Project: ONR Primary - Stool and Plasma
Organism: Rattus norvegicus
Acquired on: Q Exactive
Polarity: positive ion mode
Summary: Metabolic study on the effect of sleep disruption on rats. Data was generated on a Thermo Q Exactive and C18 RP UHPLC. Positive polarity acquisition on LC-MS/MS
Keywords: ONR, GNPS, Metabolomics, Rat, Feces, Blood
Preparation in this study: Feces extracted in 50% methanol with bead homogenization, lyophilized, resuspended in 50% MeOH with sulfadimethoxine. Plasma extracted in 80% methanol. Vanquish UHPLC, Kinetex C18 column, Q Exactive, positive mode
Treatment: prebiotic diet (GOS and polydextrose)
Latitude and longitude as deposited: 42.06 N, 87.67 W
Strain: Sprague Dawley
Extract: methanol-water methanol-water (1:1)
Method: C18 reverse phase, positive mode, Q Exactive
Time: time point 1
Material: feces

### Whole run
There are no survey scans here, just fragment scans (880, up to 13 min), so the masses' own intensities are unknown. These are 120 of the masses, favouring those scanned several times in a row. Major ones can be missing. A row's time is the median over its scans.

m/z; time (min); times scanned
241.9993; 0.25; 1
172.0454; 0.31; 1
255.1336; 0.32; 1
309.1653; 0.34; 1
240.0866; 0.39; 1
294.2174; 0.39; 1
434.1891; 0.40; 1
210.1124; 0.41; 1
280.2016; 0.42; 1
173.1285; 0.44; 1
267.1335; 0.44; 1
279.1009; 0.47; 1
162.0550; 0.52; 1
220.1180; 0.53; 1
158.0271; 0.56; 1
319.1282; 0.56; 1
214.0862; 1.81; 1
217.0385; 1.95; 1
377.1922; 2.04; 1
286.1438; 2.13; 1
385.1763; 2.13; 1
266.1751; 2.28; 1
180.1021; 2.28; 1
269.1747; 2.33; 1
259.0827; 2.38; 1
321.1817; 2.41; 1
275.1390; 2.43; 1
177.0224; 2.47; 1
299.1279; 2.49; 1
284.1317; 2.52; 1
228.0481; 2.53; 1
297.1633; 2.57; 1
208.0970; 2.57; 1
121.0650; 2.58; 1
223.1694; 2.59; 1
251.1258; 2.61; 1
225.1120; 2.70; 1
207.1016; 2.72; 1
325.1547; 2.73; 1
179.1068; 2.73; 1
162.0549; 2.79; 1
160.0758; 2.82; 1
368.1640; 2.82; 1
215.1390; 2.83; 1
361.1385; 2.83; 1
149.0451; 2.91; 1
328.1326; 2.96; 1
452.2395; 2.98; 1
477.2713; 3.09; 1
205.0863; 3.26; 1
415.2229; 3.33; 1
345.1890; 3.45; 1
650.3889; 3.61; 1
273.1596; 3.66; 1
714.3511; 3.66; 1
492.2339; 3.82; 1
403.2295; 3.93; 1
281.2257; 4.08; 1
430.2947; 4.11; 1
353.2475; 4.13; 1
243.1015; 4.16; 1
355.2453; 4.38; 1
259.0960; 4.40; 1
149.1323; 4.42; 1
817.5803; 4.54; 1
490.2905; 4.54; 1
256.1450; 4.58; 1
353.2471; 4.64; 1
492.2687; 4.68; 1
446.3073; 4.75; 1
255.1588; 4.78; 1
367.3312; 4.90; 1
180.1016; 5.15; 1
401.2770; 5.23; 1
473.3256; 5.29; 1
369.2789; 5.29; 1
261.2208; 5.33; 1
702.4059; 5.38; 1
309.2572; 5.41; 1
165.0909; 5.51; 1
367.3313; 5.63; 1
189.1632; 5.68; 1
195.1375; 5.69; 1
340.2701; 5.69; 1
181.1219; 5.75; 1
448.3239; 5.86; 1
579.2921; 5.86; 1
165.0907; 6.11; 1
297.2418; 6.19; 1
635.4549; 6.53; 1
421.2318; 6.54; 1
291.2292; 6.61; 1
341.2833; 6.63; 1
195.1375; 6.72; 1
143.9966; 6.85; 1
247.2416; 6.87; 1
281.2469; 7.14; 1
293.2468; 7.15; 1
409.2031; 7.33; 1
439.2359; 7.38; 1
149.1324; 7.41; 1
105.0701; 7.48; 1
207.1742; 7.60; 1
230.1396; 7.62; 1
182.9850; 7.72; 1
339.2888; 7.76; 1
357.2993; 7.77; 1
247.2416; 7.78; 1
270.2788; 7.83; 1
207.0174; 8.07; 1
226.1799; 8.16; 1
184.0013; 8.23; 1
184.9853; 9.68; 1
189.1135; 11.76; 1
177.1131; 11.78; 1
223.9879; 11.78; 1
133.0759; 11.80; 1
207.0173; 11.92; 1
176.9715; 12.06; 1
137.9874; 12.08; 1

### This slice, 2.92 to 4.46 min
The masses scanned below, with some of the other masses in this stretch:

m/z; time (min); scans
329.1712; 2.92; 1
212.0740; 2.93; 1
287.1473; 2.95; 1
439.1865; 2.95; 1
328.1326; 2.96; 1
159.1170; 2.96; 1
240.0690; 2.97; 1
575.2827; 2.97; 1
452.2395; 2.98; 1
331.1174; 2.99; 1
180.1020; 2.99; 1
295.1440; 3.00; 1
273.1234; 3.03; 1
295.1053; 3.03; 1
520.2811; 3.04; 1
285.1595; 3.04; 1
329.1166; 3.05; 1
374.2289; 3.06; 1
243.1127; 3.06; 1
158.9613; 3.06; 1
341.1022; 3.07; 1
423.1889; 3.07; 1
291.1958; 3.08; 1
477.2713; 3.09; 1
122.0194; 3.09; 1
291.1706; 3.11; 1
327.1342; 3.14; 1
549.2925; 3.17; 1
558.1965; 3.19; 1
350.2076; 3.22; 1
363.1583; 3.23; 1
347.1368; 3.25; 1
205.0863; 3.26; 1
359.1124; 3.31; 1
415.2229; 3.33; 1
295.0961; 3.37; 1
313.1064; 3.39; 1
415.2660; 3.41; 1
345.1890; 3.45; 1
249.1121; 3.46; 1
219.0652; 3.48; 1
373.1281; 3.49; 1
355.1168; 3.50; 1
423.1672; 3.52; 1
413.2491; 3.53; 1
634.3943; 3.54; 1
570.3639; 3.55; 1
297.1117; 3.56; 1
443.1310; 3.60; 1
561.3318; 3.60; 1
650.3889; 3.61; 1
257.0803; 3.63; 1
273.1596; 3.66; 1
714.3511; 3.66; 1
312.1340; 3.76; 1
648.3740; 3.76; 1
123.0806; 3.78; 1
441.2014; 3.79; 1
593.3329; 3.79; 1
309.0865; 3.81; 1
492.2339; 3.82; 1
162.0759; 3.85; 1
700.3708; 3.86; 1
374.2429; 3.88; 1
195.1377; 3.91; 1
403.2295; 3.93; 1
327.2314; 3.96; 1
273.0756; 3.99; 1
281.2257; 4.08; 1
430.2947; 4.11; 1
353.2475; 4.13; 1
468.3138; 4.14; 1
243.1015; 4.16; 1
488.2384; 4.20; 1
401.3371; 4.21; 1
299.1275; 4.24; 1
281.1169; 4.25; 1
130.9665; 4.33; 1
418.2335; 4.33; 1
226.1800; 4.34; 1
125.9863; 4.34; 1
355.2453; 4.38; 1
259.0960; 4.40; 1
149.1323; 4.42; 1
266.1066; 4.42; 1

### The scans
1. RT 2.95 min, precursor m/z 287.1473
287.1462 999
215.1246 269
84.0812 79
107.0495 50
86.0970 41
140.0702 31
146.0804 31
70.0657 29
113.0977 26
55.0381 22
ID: Fragments with one fitting formula: 107.0495 C7H7O+, 86.0970 C5H12N+, 84.0812 C5H10N+, 70.0657 C4H8N+. Possible markers: 86.0970 (leucine or isoleucine immonium), 84.0812 (lysine or pipecolate immonium).

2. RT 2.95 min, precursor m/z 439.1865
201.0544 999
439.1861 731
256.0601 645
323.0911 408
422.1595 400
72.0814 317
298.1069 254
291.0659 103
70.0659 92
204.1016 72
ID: Likely formula C24H26N2O6 ([M+H]+, ion C24H27N2O6+).
Peak assignments:
m/z 70.0659 C4H8N+
m/z 72.0814 C4H10N+
m/z 201.0544 C12H9O3+
m/z 204.1016 C12H14NO2+
m/z 256.0601 C14H10NO4+
m/z 291.0659 C18H11O4+
m/z 298.1069 C17H16NO4+
m/z 323.0911 C19H15O5+
m/z 422.1595 C24H24NO6+ loss of NH3
m/z 439.1861 C24H27N2O6+ precursor

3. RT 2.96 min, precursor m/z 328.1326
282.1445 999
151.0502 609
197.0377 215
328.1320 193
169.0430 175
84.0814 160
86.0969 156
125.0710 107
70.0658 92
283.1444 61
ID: Ranked ion formulas (unconfirmed): C14H22N3O4S+, score 0.57. If right, neutral C14H21N3O4S, [M+H]+. Under C14H22N3O4S+: fragment formulas: 282.1445 C13H20N3O4+, 197.0377 C8H9N2O2S+, 169.0430 C7H9N2OS+, 151.0502 C7H7N2O2+, 125.0710 C6H9N2O+, 86.0969 C5H12N+, 84.0814 C5H10N+, 70.0658 C4H8N+.

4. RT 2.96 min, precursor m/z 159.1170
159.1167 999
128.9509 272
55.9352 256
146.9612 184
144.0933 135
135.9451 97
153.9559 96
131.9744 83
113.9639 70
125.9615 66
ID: Unknown.

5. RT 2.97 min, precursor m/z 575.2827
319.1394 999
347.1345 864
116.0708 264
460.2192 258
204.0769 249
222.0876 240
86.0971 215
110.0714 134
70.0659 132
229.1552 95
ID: Fragments with one fitting formula: 116.0708 C5H10NO2+, 110.0714 C5H8N3+, 86.0971 C5H12N+, 70.0659 C4H8N+. Possible markers: 86.0971 (leucine or isoleucine immonium).

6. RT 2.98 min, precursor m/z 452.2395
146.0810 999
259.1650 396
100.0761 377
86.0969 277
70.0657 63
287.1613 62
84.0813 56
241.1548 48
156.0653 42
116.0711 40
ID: Likely formula C22H33N3O7 ([M+H]+, ion C22H34N3O7+). Class: Carboxylic acids and derivatives.
Peak assignments:
m/z 70.0657 C4H8N+
m/z 84.0813 C5H10N+
m/z 86.0969 C5H12N+
m/z 100.0761 C5H10NO+
m/z 116.0711 C5H10NO2+
m/z 146.0810 C6H12NO3+
m/z 156.0653 C7H10NO3+
m/z 241.1548 C12H21N2O3+
m/z 259.1650 C12H23N2O4+
m/z 287.1613 C13H23N2O5+

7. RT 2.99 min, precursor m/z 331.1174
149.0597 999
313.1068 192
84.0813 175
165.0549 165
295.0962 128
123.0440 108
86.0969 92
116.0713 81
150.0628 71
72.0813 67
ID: Precursor loses H2O to 313.1068, 2 H2O to 295.0962. Fragments with one fitting formula: 116.0713 C5H10NO2+, 86.0969 C5H12N+, 84.0813 C5H10N+, 72.0813 C4H10N+. Possible markers: 84.0813 (lysine or pipecolate immonium). Ranked ion formulas (unconfirmed): C10H25N2O6P2+, score 0.24.

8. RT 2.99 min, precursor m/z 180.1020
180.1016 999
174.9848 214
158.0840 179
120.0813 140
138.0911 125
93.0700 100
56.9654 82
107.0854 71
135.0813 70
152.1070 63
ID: Ion formula probably C10H14NO2+.
Peak assignments:
m/z 93.0700 C7H9+ loss of C3H5NO2
m/z 107.0854 C8H11+ loss of C2H3NO2
m/z 120.0813 C8H10N+ loss of C2H4O2
m/z 135.0813 C9H11O+ loss of CH3NO
m/z 138.0911 C8H12NO+ loss of C2H2O
m/z 152.1070 C9H14NO+ loss of CO
m/z 180.1016 C10H14NO2+ precursor
Chance of each structure for C10H13NO2 [M+H]+:
7-methyl-1,3,4,6,7,8-hexahydroquinoline-2,5-dione, CC1CC(=O)C2=C(C1)NC(=O)CC2, p=0.10
other, p=0.90

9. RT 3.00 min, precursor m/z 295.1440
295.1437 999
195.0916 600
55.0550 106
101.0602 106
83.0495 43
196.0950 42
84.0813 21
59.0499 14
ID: Tentatively 5-(2-phenylbenzimidazol-1-yl)pentanoic acid, O=C(O)CCCCn1c(-c2ccccc2)nc2ccccc21 (C18H18N2O2, [M+H]+).
Peak assignments:
m/z 55.0550 C4H7+
m/z 83.0495 C5H7O+
m/z 101.0602 C5H9O2+
m/z 195.0916 C13H11N2+
m/z 295.1437 C18H19N2O2+ precursor
Chance of each structure for C18H18N2O2 [M+H]+:
5-(2-phenylbenzimidazol-1-yl)pentanoic acid, O=C(O)CCCCn1c(-c2ccccc2)nc2ccccc21, p=0.62
5-(acridin-9-ylamino)pentanoic acid, O=C(O)CCCCNc1c2ccccc2nc2ccccc12, p=0.03
other, p=0.35

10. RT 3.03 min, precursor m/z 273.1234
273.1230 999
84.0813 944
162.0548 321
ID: Ion formula probably C15H17N2O3+.
Peak assignments:
m/z 84.0813 C5H10N+
m/z 162.0548 C9H8NO2+
m/z 273.1230 C15H17N2O3+ precursor

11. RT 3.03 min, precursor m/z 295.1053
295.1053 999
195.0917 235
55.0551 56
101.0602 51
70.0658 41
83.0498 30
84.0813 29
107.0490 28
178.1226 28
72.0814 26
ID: Likely formula C15H16N2O3 ([M+Na]+, ion C15H16N2NaO3+). This ion alone may not settle the call.
Peak assignments:
m/z 55.0551 C4H7+
m/z 70.0658 C4H8N+
m/z 72.0814 C4H10N+
m/z 83.0498 C5H7O+
m/z 84.0813 C5H10N+
m/z 101.0602 C5H9O2+
m/z 107.0490 C7H7O+
m/z 195.0917 C13H11N2+
m/z 295.1053 C15H16N2NaO3+ precursor

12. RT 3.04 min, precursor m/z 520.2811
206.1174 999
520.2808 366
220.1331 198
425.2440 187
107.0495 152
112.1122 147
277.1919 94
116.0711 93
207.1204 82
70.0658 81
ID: Likely formula C22H41N5O7S ([M+H]+, ion C22H42N5O7S+). A better scan would help confirm this.
Peak assignments:
m/z 70.0658 C4H8N+
m/z 107.0495 C7H7O+
m/z 112.1122 C7H14N+
m/z 116.0711 C5H10NO2+
m/z 206.1174 C12H16NO2+
m/z 220.1331 C13H18NO2+
m/z 277.1919 C16H25N2O2+
m/z 425.2440 C17H37N4O6S+ loss of C5H5NO
m/z 520.2808 C22H42N5O7S+ precursor

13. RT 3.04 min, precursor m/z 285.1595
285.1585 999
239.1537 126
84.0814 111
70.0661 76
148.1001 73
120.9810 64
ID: Likely formula C17H20N2O2 ([M+H]+, ion C17H21N2O2+).
Peak assignments:
m/z 70.0661 C4H8N+
m/z 84.0814 C5H10N+
m/z 148.1001 C9H12N2+•
m/z 239.1537 C16H19N2+ loss of CH2O2
m/z 285.1585 C17H21N2O2+ precursor

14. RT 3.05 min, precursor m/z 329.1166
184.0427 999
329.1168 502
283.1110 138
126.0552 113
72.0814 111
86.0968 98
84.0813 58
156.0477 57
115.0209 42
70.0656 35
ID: Ion formula probably C14H21N2O5S+.
Peak assignments:
m/z 72.0814 C4H10N+
m/z 84.0813 C5H10N+
m/z 86.0968 C5H12N+
m/z 115.0209 C5H7OS+
m/z 126.0552 C6H8NO2+
m/z 156.0477 C7H10NOS+
m/z 184.0427 C8H10NO2S+
m/z 283.1110 C13H19N2O3S+ loss of CH2O2
m/z 329.1168 C14H21N2O5S+ precursor

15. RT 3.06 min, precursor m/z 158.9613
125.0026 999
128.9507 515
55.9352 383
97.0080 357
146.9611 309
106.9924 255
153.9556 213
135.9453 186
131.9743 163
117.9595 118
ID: Reads as salt cluster ion.

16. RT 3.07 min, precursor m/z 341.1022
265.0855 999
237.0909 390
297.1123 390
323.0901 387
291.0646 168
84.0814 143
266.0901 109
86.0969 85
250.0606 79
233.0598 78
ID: Precursor loses CO2 to 297.1123. Fragments with one fitting formula: 86.0969 C5H12N+, 84.0814 C5H10N+.

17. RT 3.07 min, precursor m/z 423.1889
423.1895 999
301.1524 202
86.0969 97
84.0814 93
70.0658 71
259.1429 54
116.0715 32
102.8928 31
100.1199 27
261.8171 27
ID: Ion formula probably C22H28N2NaO5+.
Peak assignments:
m/z 70.0658 C4H8N+
m/z 84.0814 C5H10N+
m/z 86.0969 C5H12N+
m/z 116.0715 C5H10NO2+
m/z 259.1429 C13H20N2NaO2+
m/z 301.1524 C15H22N2NaO3+
m/z 423.1895 C22H28N2NaO5+ precursor

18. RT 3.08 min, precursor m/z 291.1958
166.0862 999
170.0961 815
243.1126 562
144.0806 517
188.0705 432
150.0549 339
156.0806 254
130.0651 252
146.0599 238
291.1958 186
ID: Not annotated.

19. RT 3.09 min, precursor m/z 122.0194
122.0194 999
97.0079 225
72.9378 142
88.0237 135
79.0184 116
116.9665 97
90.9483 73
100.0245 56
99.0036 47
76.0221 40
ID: Reads as inorganic or metal-containing ion. A better scan would help confirm this.

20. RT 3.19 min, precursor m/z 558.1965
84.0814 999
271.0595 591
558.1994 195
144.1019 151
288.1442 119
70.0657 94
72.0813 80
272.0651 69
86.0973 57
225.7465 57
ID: Fragments with one fitting formula: 86.0973 C5H12N+, 84.0814 C5H10N+, 72.0813 C4H10N+, 70.0657 C4H8N+. Possible markers: 84.0814 (lysine or pipecolate immonium).

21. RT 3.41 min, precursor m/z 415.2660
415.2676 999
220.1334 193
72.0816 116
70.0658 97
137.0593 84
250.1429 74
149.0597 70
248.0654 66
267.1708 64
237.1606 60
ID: Fragments with one fitting formula: 72.0816 C4H10N+, 70.0658 C4H8N+. Possible markers: 70.0658 (proline immonium).

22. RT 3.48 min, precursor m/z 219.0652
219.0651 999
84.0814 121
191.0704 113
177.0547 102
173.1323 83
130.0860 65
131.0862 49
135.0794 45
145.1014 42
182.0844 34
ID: Precursor loses CO to 191.0704, C2H2O to 177.0547. Fragments with one fitting formula: 131.0862 C10H11+, 84.0814 C5H10N+. Possible markers: 84.0814 (lysine or pipecolate immonium).

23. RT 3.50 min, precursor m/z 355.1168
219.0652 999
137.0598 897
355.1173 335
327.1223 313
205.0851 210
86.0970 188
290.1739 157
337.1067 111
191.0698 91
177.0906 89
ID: Precursor loses H2O to 337.1067, CO to 327.1223. Fragments with one fitting formula: 86.0970 C5H12N+. Possible markers: 86.0970 (leucine or isoleucine immonium).

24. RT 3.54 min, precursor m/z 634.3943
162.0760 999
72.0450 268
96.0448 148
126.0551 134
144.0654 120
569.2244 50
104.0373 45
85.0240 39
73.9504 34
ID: Fragments with one fitting formula: 144.0654 C6H10NO3+, 126.0551 C6H8NO2+, 96.0448 C5H6NO+, 72.0450 C3H6NO+. Ranked ion formulas (unconfirmed): C35H56NO9+, score 0.71.

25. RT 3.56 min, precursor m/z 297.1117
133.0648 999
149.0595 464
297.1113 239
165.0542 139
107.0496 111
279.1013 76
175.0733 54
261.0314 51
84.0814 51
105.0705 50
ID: Ion formula C18H17O4+; adduct and structure open.
Peak assignments:
m/z 105.0705 C8H9+
m/z 107.0496 C7H7O+
m/z 133.0648 C9H9O+
m/z 149.0595 C9H9O2+
m/z 165.0542 C9H9O3+
m/z 279.1013 C18H15O3+ loss of H2O
m/z 297.1113 C18H17O4+ precursor
Chance of each structure for C18H18O5 [M+H-H2O]+:
4-Hydroxyenterolactone, O=C1OCC(Cc2cccc(O)c2)C1Cc1ccc(O)c(O)c1, p=0.24
5-Hydroxyenterolactone, O=C1OCC(Cc2cccc(O)c2)C1Cc1cc(O)cc(O)c1, p=0.20
6-Hydroxyenterolactone, O=C1OCC(Cc2cccc(O)c2)C1Cc1cc(O)ccc1O, p=0.09
2-Hydroxyenterolactone, O=C1OCC(Cc2cccc(O)c2)C1Cc1cccc(O)c1O, p=0.04
other, p=0.43

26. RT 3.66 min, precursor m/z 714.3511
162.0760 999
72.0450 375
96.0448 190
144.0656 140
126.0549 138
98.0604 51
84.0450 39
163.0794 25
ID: Fragments with one fitting formula: 144.0656 C6H10NO3+, 98.0604 C5H8NO+, 96.0448 C5H6NO+, 72.0450 C3H6NO+. Ranked ion formulas (unconfirmed): C35H56NO12S+, score 0.55; C31H56NO17+, score 0.21.

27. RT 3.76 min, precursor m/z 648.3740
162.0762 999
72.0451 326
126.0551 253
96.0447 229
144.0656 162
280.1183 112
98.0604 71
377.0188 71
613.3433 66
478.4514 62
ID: Ranked ion formulas (unconfirmed): C35H54NO10+, score 0.54; C32H58NO10S+, score 0.11. Under C35H54NO10+: peaks explained: 280.1183 C14H18NO5+, 162.0762 C6H12NO4+.

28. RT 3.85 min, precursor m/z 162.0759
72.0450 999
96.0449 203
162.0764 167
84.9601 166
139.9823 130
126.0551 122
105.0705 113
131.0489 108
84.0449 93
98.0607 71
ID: Ion formula C6H12NO4+; adduct and structure open. Class: Organooxygen compounds.
Peak assignments:
m/z 72.0450 C3H6NO+ loss of C3H6O3
m/z 84.0449 C4H6NO+ loss of C2H6O3
m/z 96.0449 C5H6NO+
m/z 98.0607 C5H8NO+ loss of CH2O2 + H2O
m/z 126.0551 C6H8NO2+ loss of 2 H2O
m/z 162.0764 C6H12NO4+ precursor

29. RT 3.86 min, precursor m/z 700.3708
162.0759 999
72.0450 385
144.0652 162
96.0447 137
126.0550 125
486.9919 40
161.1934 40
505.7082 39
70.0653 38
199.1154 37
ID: Fragments with one fitting formula: 144.0652 C6H10NO3+, 126.0550 C6H8NO2+, 96.0447 C5H6NO+, 72.0450 C3H6NO+.

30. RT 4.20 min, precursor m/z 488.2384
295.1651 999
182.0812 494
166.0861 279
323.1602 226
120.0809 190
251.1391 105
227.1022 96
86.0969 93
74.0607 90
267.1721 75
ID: Fragments with one fitting formula: 120.0809 C8H10N+, 86.0969 C5H12N+, 74.0607 C3H8NO+. Possible markers: 120.0809 (phenylalanine immonium). Ranked ion formulas (unconfirmed): C25H34N3O7+, score 0.43.

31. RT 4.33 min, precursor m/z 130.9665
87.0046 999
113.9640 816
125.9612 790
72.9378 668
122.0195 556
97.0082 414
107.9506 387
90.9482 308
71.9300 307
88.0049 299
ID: Likely iron adduct ion: FeC2H5NO2+.

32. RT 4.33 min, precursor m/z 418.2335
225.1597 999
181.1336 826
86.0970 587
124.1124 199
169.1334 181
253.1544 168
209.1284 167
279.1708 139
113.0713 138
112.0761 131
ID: Ranked ion formulas (unconfirmed): C22H32N3O5+, score 0.61. If right, neutral C22H31N3O5, [M+H]+. Under C22H32N3O5+: peaks explained: 279.1708 C15H23N2O3+, 253.1544 C13H21N2O3+, 225.1597 C12H21N2O2+, 209.1284 C11H17N2O2+, 181.1336 C10H17N2O+, 169.1334 C9H17N2O+, 124.1124 C8H14N+, 113.0713 C5H9N2O+, 112.0761 C6H10NO+, 86.0970 C5H12N+.

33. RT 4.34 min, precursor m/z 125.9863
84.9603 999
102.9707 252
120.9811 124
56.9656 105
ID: Likely calcium adduct ion: CaC3H4NO2+.

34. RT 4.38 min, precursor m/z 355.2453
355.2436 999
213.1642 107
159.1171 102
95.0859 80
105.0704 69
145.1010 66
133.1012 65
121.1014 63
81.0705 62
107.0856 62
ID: Fragments with one fitting formula: 159.1171 C12H15+, 145.1010 C11H13+, 133.1012 C10H13+, 121.1014 C9H13+, 107.0856 C8H11+, 105.0704 C8H9+, 95.0859 C7H11+, 81.0705 C6H9+. Ranked ion formulas (unconfirmed): C18H36NaO5+, score 0.09.

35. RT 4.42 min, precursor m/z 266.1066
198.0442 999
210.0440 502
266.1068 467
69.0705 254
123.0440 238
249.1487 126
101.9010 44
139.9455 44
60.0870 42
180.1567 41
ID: Likely formula C11H15N5OS ([M+H]+, ion C11H16N5OS+). Class: Imidazopyrimidines. A better scan would help confirm this.
Peak assignments:
m/z 69.0705 C5H9+
m/z 198.0442 C6H8N5OS+ loss of C5H8
m/z 210.0440 C7H8N5OS+ loss of C4H8
m/z 266.1068 C11H16N5OS+ precursor
Chance of each structure for C11H15N5OS [M+H]+:
CSc1nc(NCC=C(C)C)c2[nH]c(=O)[nH]c2n1 (in silico), p=0.13
other, p=0.87

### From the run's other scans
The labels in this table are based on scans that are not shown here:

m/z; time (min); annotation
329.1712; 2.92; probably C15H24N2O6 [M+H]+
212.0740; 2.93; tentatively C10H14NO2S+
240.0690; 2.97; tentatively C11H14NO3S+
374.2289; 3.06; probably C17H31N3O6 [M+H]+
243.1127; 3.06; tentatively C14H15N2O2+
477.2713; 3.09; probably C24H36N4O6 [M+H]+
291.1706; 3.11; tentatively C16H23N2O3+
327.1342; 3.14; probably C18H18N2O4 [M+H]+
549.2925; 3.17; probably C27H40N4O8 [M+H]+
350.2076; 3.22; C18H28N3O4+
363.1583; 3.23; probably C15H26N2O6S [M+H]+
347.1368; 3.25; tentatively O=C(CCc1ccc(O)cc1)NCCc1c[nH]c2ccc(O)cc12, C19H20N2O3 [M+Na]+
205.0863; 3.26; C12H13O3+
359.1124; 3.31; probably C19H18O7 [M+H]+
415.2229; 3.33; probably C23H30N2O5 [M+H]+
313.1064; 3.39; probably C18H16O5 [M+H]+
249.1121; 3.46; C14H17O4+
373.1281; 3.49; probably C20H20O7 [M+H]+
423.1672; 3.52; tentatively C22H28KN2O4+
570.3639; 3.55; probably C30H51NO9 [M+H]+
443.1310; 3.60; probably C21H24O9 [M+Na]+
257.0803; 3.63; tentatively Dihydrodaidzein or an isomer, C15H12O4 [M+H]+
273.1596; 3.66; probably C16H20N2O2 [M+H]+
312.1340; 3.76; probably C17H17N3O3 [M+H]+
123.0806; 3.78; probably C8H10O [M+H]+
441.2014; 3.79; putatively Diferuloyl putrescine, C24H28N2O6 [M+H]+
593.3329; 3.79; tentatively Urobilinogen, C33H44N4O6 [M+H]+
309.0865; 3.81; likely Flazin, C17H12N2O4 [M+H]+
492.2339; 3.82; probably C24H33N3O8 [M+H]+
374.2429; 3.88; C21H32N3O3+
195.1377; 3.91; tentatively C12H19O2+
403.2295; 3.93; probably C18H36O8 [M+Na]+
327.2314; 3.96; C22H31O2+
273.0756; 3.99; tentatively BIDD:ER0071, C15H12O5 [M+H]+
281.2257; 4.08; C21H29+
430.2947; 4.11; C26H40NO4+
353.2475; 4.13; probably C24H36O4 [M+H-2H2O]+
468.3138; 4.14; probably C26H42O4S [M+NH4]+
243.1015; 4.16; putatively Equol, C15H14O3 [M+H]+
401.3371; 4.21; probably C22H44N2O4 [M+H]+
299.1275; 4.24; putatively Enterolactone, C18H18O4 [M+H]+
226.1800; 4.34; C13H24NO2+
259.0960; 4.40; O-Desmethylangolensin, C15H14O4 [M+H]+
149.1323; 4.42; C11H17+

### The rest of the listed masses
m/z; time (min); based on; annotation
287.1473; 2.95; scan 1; unknown
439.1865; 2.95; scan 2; probably C24H26N2O6 [M+H]+
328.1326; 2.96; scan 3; unknown
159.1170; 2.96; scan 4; unknown
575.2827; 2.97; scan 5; unknown
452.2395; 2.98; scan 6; probably C22H33N3O7 [M+H]+
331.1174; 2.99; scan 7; unknown
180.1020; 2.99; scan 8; tentatively C10H14NO2+
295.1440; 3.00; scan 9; tentatively 5-(2-phenylbenzimidazol-1-yl)pentanoic acid, C18H18N2O2 [M+H]+
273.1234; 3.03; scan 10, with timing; probably [M+H]+ of the molecule that gives 295.1053 (C15H16N2O3)
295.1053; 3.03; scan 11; probably C15H16N2O3 [M+Na]+
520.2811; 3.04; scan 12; probably C22H41N5O7S [M+H]+
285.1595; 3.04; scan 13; probably C17H20N2O2 [M+H]+
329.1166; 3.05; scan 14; tentatively C14H21N2O5S+
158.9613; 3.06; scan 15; probably a salt cluster ion
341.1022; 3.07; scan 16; unknown
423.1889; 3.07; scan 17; tentatively C22H28N2NaO5+
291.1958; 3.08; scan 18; unknown
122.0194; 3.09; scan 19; probably an inorganic or metal-containing ion
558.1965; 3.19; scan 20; unknown
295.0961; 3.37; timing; probably [M+H-H2O]+ of the molecule that gives 313.1064 (C18H16O5)
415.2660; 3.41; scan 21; unknown
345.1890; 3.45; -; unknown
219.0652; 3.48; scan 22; unknown
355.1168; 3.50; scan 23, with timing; probably [M+H-H2O]+ of the molecule that gives 373.1281 (C20H20O7)
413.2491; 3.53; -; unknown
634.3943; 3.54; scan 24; unknown
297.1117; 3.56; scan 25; C18H17O4+
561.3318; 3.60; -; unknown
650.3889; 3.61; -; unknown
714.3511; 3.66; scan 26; unknown
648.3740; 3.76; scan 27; unknown
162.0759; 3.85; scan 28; C6H12NO4+
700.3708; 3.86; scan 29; unknown
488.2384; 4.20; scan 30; unknown
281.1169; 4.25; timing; probably [M+H-H2O]+ of the molecule that gives 299.1275 (putatively Enterolactone)
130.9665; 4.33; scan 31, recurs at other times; probably an iron adduct ion (perhaps background, or a peak's tail)
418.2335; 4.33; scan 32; unknown
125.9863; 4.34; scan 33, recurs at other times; probably a calcium adduct ion (perhaps background, or a peak's tail)
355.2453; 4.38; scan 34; unknown
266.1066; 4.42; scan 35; probably C11H15N5OS [M+H]+

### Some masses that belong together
- At 3.03 min, 2 masses probably come from one molecule, C15H16N2O3: 295.1053 [M+Na]+ and 273.1234 [M+H]+.
- At 3.39 min, 2 masses probably come from one molecule, C18H16O5: 313.1064 [M+H]+ and 295.0961 [M+H-H2O]+.
- At 3.49 min, 2 masses probably come from one molecule, C20H20O7: 373.1281 [M+H]+ and 355.1168 [M+H-H2O]+.
- At 4.24 min, 2 masses probably come from one molecule, putatively Enterolactone (C18H18O4): 299.1275 [M+H]+ and 281.1169 [M+H-H2O]+.